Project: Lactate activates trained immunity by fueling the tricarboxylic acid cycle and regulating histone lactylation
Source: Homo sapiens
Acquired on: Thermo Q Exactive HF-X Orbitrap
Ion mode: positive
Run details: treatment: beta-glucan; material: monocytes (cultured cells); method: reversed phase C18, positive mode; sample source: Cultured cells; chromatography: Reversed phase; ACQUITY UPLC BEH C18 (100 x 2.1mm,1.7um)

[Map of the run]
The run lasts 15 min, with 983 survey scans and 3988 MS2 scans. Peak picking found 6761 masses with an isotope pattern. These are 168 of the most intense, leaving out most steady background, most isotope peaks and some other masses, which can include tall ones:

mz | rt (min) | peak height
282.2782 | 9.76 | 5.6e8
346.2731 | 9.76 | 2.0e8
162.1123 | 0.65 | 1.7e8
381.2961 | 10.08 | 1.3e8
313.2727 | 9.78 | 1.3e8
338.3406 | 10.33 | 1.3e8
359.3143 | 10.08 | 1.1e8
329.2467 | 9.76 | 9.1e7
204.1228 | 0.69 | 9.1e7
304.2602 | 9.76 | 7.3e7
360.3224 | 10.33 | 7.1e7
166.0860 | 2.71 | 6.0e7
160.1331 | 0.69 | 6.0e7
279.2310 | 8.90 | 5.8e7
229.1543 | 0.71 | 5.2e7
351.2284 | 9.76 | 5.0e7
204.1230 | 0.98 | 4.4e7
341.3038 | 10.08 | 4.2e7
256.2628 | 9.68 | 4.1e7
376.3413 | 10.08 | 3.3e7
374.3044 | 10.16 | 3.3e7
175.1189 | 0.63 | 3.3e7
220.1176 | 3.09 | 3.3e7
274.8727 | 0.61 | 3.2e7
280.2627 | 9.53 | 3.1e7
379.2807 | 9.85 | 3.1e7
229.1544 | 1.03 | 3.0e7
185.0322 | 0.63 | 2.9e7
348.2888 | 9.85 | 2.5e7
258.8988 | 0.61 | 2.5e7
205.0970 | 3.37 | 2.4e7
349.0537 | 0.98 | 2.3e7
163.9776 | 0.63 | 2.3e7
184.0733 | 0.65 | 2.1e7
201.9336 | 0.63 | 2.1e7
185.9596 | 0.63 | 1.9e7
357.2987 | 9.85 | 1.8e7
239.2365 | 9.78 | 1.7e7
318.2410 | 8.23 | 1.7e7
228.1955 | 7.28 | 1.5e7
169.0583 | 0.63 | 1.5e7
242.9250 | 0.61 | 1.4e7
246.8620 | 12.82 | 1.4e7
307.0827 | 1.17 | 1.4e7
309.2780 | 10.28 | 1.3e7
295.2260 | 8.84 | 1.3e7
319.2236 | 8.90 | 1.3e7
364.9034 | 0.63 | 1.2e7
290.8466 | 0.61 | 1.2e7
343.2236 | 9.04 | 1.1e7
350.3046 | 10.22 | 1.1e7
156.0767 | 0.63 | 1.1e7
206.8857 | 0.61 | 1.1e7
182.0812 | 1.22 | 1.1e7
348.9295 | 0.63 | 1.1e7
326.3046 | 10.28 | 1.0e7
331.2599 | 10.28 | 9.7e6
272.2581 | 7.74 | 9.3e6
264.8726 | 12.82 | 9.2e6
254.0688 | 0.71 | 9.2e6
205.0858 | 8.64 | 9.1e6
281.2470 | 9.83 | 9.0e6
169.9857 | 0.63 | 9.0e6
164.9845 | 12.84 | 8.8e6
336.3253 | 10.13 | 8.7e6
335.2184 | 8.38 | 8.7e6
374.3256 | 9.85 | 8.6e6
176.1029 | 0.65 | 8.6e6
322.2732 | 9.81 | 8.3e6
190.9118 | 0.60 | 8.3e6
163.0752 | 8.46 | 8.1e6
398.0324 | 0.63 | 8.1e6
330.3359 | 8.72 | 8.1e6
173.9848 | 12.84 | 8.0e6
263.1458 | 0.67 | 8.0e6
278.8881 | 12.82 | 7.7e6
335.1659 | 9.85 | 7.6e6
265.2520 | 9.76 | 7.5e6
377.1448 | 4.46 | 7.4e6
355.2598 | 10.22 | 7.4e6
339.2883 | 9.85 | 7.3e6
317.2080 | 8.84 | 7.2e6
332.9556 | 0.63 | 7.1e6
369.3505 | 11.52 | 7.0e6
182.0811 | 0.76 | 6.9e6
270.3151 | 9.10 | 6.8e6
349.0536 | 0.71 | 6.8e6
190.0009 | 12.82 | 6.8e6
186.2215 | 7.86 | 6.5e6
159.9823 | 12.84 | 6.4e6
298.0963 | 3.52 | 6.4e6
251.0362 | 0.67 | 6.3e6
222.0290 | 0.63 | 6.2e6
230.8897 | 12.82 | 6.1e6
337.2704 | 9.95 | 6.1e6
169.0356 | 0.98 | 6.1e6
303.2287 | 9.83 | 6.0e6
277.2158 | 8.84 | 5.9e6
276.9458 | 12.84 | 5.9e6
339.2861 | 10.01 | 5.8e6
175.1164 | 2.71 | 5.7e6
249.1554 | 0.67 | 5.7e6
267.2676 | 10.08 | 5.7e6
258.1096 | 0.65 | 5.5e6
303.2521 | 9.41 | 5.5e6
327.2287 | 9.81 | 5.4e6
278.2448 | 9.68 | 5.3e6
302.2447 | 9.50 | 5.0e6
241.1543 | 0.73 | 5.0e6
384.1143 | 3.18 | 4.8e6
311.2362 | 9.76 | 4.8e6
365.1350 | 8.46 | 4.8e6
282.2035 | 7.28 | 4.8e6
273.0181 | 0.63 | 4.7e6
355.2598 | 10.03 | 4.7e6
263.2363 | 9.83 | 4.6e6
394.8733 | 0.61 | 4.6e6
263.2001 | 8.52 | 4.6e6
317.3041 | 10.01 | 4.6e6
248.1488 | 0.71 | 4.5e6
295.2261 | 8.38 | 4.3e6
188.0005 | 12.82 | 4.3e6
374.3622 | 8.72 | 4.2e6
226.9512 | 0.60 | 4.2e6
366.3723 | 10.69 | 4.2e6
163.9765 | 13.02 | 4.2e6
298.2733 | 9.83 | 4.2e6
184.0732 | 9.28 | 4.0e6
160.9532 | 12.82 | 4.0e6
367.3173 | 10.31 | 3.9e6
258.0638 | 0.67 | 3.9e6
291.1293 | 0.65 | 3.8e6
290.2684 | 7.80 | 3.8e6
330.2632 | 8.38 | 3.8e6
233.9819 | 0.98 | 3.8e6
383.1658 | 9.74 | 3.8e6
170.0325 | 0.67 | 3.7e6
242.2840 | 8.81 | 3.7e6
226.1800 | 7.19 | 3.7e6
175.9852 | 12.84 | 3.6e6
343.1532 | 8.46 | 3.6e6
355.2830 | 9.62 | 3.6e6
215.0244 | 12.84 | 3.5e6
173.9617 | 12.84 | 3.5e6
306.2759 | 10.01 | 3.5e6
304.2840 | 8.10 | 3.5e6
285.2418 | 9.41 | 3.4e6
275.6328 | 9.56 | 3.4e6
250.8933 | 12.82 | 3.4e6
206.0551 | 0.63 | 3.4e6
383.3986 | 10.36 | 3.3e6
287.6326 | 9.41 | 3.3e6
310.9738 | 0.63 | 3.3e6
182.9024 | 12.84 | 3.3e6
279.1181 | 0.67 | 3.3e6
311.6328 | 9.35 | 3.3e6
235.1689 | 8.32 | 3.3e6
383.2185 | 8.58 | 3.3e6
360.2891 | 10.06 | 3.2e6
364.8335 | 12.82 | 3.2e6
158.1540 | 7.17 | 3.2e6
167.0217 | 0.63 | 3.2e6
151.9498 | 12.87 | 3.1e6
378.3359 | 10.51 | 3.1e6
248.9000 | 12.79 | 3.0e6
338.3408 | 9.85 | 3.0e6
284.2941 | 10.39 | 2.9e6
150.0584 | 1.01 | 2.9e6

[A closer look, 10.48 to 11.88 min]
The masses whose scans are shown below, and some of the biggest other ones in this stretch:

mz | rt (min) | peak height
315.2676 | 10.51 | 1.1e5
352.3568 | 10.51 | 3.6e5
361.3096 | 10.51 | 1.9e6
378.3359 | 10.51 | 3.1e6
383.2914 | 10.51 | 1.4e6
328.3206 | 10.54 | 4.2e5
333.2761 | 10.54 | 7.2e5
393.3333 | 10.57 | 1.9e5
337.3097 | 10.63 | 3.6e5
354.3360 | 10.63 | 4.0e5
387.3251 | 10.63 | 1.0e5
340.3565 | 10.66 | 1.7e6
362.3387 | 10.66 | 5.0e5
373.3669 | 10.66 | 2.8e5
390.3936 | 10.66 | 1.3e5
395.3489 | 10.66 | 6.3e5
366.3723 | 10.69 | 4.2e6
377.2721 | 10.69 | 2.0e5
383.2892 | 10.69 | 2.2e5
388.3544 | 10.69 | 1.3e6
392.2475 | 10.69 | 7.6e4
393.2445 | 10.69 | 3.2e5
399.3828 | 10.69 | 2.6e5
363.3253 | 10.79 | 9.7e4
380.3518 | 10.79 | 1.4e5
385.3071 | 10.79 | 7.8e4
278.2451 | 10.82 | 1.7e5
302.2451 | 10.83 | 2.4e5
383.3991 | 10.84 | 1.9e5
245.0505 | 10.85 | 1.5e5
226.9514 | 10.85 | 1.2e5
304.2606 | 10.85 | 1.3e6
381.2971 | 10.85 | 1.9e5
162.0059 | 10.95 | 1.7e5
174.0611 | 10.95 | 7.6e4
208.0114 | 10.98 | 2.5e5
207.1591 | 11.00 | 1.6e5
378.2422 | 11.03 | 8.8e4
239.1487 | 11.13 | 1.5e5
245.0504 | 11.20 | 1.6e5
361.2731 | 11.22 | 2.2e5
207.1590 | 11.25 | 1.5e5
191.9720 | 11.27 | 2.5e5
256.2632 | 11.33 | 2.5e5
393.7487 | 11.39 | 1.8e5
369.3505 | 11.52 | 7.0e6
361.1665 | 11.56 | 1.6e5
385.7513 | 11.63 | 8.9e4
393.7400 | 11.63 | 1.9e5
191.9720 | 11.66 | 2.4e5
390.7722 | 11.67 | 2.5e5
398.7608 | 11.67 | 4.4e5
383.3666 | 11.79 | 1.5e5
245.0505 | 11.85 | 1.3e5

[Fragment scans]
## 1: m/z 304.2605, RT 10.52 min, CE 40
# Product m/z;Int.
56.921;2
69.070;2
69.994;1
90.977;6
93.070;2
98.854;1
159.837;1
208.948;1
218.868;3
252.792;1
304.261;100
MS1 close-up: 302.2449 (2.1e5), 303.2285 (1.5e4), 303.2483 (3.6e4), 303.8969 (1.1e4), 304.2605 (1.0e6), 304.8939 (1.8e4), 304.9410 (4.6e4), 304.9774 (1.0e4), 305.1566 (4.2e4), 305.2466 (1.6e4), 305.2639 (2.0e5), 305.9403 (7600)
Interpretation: Fragments with one fitting formula: 93.070 C7H9+, 69.070 C5H9+. No formula scored well. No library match.

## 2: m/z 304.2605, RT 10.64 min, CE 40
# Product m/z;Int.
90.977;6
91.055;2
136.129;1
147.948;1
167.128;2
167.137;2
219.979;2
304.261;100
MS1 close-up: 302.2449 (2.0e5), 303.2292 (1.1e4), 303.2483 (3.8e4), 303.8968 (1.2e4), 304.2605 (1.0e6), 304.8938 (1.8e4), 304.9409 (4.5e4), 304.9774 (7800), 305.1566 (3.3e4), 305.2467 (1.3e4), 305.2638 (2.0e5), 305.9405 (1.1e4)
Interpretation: Fragments with one fitting formula: 91.055 C7H7+. No formula scored well. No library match.

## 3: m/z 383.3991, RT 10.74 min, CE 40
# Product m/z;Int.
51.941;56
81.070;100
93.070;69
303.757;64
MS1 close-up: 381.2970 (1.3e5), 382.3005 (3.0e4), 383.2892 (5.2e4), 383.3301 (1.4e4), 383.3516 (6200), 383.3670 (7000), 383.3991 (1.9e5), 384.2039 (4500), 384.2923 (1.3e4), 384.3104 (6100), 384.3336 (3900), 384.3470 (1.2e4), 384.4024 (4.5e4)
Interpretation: Fragments: 93.070 C7H9+, 81.070 C6H9+. Tentative composition C24H51N2O+.
Possible structures for C24H50N2O [M+H]+ (probability):
- C=CC(CCOCC)(C(CCCCCCCC)N(CC)CC)N(CC)CC (22%)
- not listed (78%)

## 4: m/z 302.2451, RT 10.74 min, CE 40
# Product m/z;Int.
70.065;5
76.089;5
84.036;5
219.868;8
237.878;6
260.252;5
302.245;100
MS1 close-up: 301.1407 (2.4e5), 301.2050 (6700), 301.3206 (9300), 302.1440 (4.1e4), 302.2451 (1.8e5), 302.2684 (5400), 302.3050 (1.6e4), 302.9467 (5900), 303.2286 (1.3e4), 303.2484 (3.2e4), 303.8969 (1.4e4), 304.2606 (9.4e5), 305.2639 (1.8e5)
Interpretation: The ion is C18H33NNaO+. Another ion of the same compound would help confirm this.

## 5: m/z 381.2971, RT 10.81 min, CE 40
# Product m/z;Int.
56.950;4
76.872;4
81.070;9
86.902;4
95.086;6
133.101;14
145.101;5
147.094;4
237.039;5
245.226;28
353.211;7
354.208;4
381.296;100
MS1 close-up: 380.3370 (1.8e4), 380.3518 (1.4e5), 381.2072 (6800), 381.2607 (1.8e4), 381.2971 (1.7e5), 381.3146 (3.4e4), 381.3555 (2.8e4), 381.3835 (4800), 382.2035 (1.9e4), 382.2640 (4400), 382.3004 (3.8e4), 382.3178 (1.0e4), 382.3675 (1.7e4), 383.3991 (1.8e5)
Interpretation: Fragments with one fitting formula: 145.101 C11H13+, 133.101 C10H13+, 95.086 C7H11+, 81.070 C6H9+. Tentative formulas, best first: C21H42NaO4+, score 0.31. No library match.

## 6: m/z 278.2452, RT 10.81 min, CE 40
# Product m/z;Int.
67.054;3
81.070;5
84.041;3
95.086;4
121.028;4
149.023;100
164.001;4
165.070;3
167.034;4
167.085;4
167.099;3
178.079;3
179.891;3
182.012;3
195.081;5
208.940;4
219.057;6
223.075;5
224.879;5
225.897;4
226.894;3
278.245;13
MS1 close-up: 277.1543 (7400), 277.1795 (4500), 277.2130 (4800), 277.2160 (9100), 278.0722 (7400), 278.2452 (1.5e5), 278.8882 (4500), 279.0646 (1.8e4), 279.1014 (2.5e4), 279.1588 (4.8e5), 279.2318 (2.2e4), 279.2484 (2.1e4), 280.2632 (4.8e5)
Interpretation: The ion is C16H33NNaO+. Another ion of the same compound would help confirm this.

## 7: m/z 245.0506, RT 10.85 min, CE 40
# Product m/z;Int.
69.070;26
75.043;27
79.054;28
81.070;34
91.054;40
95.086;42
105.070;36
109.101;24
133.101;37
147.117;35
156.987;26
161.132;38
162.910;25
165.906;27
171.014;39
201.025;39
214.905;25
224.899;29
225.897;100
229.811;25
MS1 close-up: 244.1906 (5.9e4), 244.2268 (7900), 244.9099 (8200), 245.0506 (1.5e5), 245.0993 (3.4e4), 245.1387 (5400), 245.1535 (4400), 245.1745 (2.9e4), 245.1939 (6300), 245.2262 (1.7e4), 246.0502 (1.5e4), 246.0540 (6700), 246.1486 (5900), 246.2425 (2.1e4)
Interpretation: No formula scored well. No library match.

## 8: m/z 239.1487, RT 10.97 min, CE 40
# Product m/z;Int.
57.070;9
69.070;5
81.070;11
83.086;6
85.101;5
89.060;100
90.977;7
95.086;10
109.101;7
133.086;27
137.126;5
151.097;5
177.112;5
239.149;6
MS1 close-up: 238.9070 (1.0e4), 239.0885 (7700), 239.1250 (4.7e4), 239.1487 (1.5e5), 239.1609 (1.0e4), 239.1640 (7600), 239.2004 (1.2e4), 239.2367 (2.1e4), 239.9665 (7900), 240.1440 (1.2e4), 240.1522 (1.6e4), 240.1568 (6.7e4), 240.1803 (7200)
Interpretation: Peaks explained: 133.086 C6H13O3+, 95.086 C7H11+, 89.060 C4H9O2+, 81.070 C6H9+. [M+H]+ of C10H22O6; probably pentaethylene glycol, OCCOCCOCCOCCOCCO or a near isomer. Likely class: Organooxygen compounds.
Possible structures for C10H22O6 [M+H]+ (probability):
- pentaethylene glycol, OCCOCCOCCOCCOCCO (44%)
- not listed (56%)

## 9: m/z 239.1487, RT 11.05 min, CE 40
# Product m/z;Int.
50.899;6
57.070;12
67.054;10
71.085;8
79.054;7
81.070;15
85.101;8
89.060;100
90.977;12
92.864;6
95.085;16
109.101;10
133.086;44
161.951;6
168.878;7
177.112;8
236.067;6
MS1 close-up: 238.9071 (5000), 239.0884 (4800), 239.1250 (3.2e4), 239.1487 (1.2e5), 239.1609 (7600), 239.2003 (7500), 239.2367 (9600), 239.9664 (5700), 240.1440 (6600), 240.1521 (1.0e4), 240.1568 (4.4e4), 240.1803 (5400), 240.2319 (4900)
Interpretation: [M+H]+ of C10H22O6; probably pentaethylene glycol, OCCOCCOCCOCCOCCO or a near isomer. Likely class: Organooxygen compounds.
Possible structures for C10H22O6 [M+H]+ (probability):
- pentaethylene glycol, OCCOCCOCCOCCOCCO (43%)
- not listed (57%)

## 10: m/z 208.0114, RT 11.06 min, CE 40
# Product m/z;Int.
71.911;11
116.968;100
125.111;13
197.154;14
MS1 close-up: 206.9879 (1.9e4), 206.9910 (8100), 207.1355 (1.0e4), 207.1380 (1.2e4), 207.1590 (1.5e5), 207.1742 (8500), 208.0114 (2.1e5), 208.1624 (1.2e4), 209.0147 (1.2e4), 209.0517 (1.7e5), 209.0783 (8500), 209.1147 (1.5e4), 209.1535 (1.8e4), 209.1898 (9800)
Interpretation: Reads as inorganic or metal-containing ion.

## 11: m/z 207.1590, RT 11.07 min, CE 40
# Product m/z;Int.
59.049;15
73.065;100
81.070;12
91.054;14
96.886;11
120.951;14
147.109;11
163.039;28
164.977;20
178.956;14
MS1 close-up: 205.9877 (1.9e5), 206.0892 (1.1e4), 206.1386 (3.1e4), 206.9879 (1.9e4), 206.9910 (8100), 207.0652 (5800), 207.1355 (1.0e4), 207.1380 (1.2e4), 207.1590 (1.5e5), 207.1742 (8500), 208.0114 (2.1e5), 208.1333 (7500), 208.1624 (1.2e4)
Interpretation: C10H23O4+; most likely C10H22O4 as [M+H]+. No structure assigned. Likely class: Organooxygen compounds.
Possible structures for C10H22O4 [M+H]+ (probability):
- COCC(C)OCC(C)OCC(C)O (15%)
- 2-[2-(2-methoxypropoxy)propoxy]propan-1-ol, COC(C)COC(C)COC(C)CO (6%)
- not listed (79%)

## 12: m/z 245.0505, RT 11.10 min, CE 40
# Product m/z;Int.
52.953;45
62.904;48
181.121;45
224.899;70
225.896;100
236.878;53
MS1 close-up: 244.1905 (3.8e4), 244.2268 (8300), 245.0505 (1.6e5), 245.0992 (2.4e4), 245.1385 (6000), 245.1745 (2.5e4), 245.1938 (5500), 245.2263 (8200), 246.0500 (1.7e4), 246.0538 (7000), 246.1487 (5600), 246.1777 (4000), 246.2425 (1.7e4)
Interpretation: Reads as inorganic or metal-containing ion.

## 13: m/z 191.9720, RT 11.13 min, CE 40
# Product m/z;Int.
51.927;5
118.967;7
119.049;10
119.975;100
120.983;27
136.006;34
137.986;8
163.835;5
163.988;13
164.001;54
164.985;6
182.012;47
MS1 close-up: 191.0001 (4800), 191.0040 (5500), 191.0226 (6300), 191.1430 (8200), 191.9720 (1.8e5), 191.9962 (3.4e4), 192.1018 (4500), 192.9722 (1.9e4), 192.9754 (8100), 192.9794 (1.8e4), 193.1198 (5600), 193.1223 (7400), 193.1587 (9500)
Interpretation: Reads as metal adduct ion.

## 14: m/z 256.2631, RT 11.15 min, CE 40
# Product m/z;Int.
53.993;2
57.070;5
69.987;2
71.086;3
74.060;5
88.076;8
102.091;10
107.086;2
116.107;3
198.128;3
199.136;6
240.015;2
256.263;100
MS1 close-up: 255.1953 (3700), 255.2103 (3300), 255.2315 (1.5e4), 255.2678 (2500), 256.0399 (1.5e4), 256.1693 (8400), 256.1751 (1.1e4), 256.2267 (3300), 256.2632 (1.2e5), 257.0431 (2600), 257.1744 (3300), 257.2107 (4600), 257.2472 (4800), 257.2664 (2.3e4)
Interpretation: Tentatively Palmitamide, CCCCCCCCCCCCCCCC(N)=O or a related isomer (C16H33NO, [M+H]+).
Possible structures for C16H33NO [M+H]+ (probability):
- Palmitamide, CCCCCCCCCCCCCCCC(N)=O (34%)
- not listed (66%)

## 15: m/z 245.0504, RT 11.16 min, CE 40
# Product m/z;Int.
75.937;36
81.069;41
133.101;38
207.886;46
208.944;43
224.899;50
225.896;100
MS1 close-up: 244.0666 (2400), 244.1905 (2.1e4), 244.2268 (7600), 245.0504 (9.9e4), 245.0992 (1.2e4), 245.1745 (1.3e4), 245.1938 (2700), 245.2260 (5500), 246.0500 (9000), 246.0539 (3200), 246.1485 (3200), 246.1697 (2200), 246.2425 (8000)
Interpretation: Reads as inorganic or metal-containing ion.

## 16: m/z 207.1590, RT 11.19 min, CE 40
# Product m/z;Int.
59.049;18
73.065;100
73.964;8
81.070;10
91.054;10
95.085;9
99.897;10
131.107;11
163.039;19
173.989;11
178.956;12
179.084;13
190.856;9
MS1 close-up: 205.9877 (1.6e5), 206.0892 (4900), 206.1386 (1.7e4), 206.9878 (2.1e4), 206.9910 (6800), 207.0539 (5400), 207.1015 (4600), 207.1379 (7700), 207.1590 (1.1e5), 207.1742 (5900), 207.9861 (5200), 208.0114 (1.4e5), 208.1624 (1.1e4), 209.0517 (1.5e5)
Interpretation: C10H23O4+; most likely C10H22O4 as [M+H]+. No structure assigned.
Possible structures for C10H22O4 [M+H]+ (probability):
- COCC(C)OCC(C)OCC(C)O (14%)
- 2-[2-(2-methoxypropoxy)propoxy]propan-1-ol, COC(C)COC(C)COC(C)CO (6%)
- not listed (80%)

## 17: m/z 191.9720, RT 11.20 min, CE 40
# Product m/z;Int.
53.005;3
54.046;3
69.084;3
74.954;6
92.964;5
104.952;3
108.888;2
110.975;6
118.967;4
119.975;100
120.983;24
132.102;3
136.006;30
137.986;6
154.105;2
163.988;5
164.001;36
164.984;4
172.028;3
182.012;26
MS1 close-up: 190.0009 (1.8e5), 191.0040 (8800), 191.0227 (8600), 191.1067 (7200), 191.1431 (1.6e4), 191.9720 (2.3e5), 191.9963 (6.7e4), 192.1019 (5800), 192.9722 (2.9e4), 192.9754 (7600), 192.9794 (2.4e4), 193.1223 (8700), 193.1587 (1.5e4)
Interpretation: Reads as metal adduct ion.

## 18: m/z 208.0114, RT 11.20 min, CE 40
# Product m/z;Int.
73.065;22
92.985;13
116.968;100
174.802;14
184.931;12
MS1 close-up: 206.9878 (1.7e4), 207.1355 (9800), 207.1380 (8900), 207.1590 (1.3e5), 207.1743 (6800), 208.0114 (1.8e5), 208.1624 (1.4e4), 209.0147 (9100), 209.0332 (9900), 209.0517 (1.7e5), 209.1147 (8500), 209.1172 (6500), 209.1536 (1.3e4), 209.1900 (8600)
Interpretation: Reads as inorganic or metal-containing ion.

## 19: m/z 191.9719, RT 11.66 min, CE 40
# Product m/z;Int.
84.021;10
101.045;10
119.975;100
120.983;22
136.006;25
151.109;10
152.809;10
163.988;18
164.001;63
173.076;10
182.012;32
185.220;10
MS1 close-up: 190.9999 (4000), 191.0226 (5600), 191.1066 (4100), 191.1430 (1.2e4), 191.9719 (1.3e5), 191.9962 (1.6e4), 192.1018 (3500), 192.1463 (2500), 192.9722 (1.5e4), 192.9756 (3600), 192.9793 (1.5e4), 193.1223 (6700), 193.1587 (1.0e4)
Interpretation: Reads as metal adduct ion.

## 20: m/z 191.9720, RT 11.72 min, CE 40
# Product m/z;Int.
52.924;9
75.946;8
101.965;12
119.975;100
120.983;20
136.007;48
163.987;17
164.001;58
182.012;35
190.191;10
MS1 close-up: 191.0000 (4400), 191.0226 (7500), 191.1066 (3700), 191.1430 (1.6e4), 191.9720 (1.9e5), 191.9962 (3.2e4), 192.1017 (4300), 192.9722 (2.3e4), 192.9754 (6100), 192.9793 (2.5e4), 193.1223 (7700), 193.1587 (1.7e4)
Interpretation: Reads as metal adduct ion.

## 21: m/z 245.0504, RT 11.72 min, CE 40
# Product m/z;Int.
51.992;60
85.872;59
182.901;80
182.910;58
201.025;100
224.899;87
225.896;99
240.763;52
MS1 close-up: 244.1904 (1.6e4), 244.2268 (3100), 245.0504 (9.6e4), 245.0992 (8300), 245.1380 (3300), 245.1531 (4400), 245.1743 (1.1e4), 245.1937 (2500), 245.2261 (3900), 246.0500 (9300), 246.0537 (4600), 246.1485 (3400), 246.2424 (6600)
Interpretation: Reads as inorganic or metal-containing ion.

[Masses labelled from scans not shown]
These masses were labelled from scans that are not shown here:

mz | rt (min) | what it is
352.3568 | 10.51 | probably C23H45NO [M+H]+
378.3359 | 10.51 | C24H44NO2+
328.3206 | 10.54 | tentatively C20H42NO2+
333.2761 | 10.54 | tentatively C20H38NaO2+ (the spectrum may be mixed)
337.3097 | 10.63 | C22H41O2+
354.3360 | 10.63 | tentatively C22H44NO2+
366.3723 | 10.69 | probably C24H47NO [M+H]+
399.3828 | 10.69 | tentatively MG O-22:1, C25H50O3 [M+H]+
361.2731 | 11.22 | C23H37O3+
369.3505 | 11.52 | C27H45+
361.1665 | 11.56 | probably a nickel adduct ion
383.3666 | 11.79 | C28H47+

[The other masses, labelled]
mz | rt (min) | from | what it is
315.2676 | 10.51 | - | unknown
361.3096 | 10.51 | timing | probably [M+H]+ of the molecule that gives 378.3359 (C24H40O2)
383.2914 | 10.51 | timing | probably [M+Na]+ of the molecule that gives 378.3359 (C24H40O2)
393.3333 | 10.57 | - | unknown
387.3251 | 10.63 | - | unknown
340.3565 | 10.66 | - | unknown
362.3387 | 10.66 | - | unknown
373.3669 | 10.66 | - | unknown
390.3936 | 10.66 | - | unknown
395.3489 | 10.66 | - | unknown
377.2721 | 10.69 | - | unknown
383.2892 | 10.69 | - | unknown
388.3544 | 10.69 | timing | probably [M+Na]+ of the molecule that gives 366.3723 (C24H47NO)
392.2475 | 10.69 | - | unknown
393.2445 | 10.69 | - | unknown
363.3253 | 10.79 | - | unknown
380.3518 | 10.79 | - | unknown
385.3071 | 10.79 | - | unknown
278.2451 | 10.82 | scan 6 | probably C16H33NNaO+
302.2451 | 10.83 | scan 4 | probably C18H33NNaO+
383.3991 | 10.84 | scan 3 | tentatively C24H51N2O+
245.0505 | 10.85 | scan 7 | unknown
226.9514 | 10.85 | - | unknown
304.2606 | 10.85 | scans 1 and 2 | unknown
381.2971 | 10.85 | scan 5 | unknown
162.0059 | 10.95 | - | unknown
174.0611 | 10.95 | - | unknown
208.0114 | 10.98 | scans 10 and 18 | probably an inorganic or metal-containing ion
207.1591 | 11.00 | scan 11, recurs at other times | probably C10H22O4 [M+H]+ (perhaps background, or a peak's tail)
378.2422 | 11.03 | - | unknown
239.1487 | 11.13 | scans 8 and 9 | likely pentaethylene glycol or an isomer, C10H22O6 [M+H]+, usually a lab contaminant
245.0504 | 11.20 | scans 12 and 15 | probably an inorganic or metal-containing ion
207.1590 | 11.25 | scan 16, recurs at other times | probably C10H22O4 [M+H]+ (perhaps background, or a peak's tail)
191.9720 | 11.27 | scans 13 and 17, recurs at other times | probably a metal adduct ion (perhaps background, or a peak's tail)
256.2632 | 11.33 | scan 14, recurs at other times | tentatively Palmitamide or an isomer, C16H33NO [M+H]+, usually a lab contaminant (perhaps background, or a peak's tail)
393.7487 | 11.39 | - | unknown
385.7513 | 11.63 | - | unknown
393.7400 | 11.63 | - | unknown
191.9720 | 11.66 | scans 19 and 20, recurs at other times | probably a metal adduct ion (perhaps background, or a peak's tail)
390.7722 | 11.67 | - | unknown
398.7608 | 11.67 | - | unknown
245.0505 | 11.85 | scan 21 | probably an inorganic or metal-containing ion

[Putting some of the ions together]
- At 10.51 min, 3 masses probably come from one molecule, C24H40O2: 378.3359 [M+NH4]+, 361.3096 [M+H]+ and 383.2914 [M+Na]+.
- At 10.69 min, 2 masses probably come from one molecule, C24H47NO: 366.3723 [M+H]+ and 388.3544 [M+Na]+.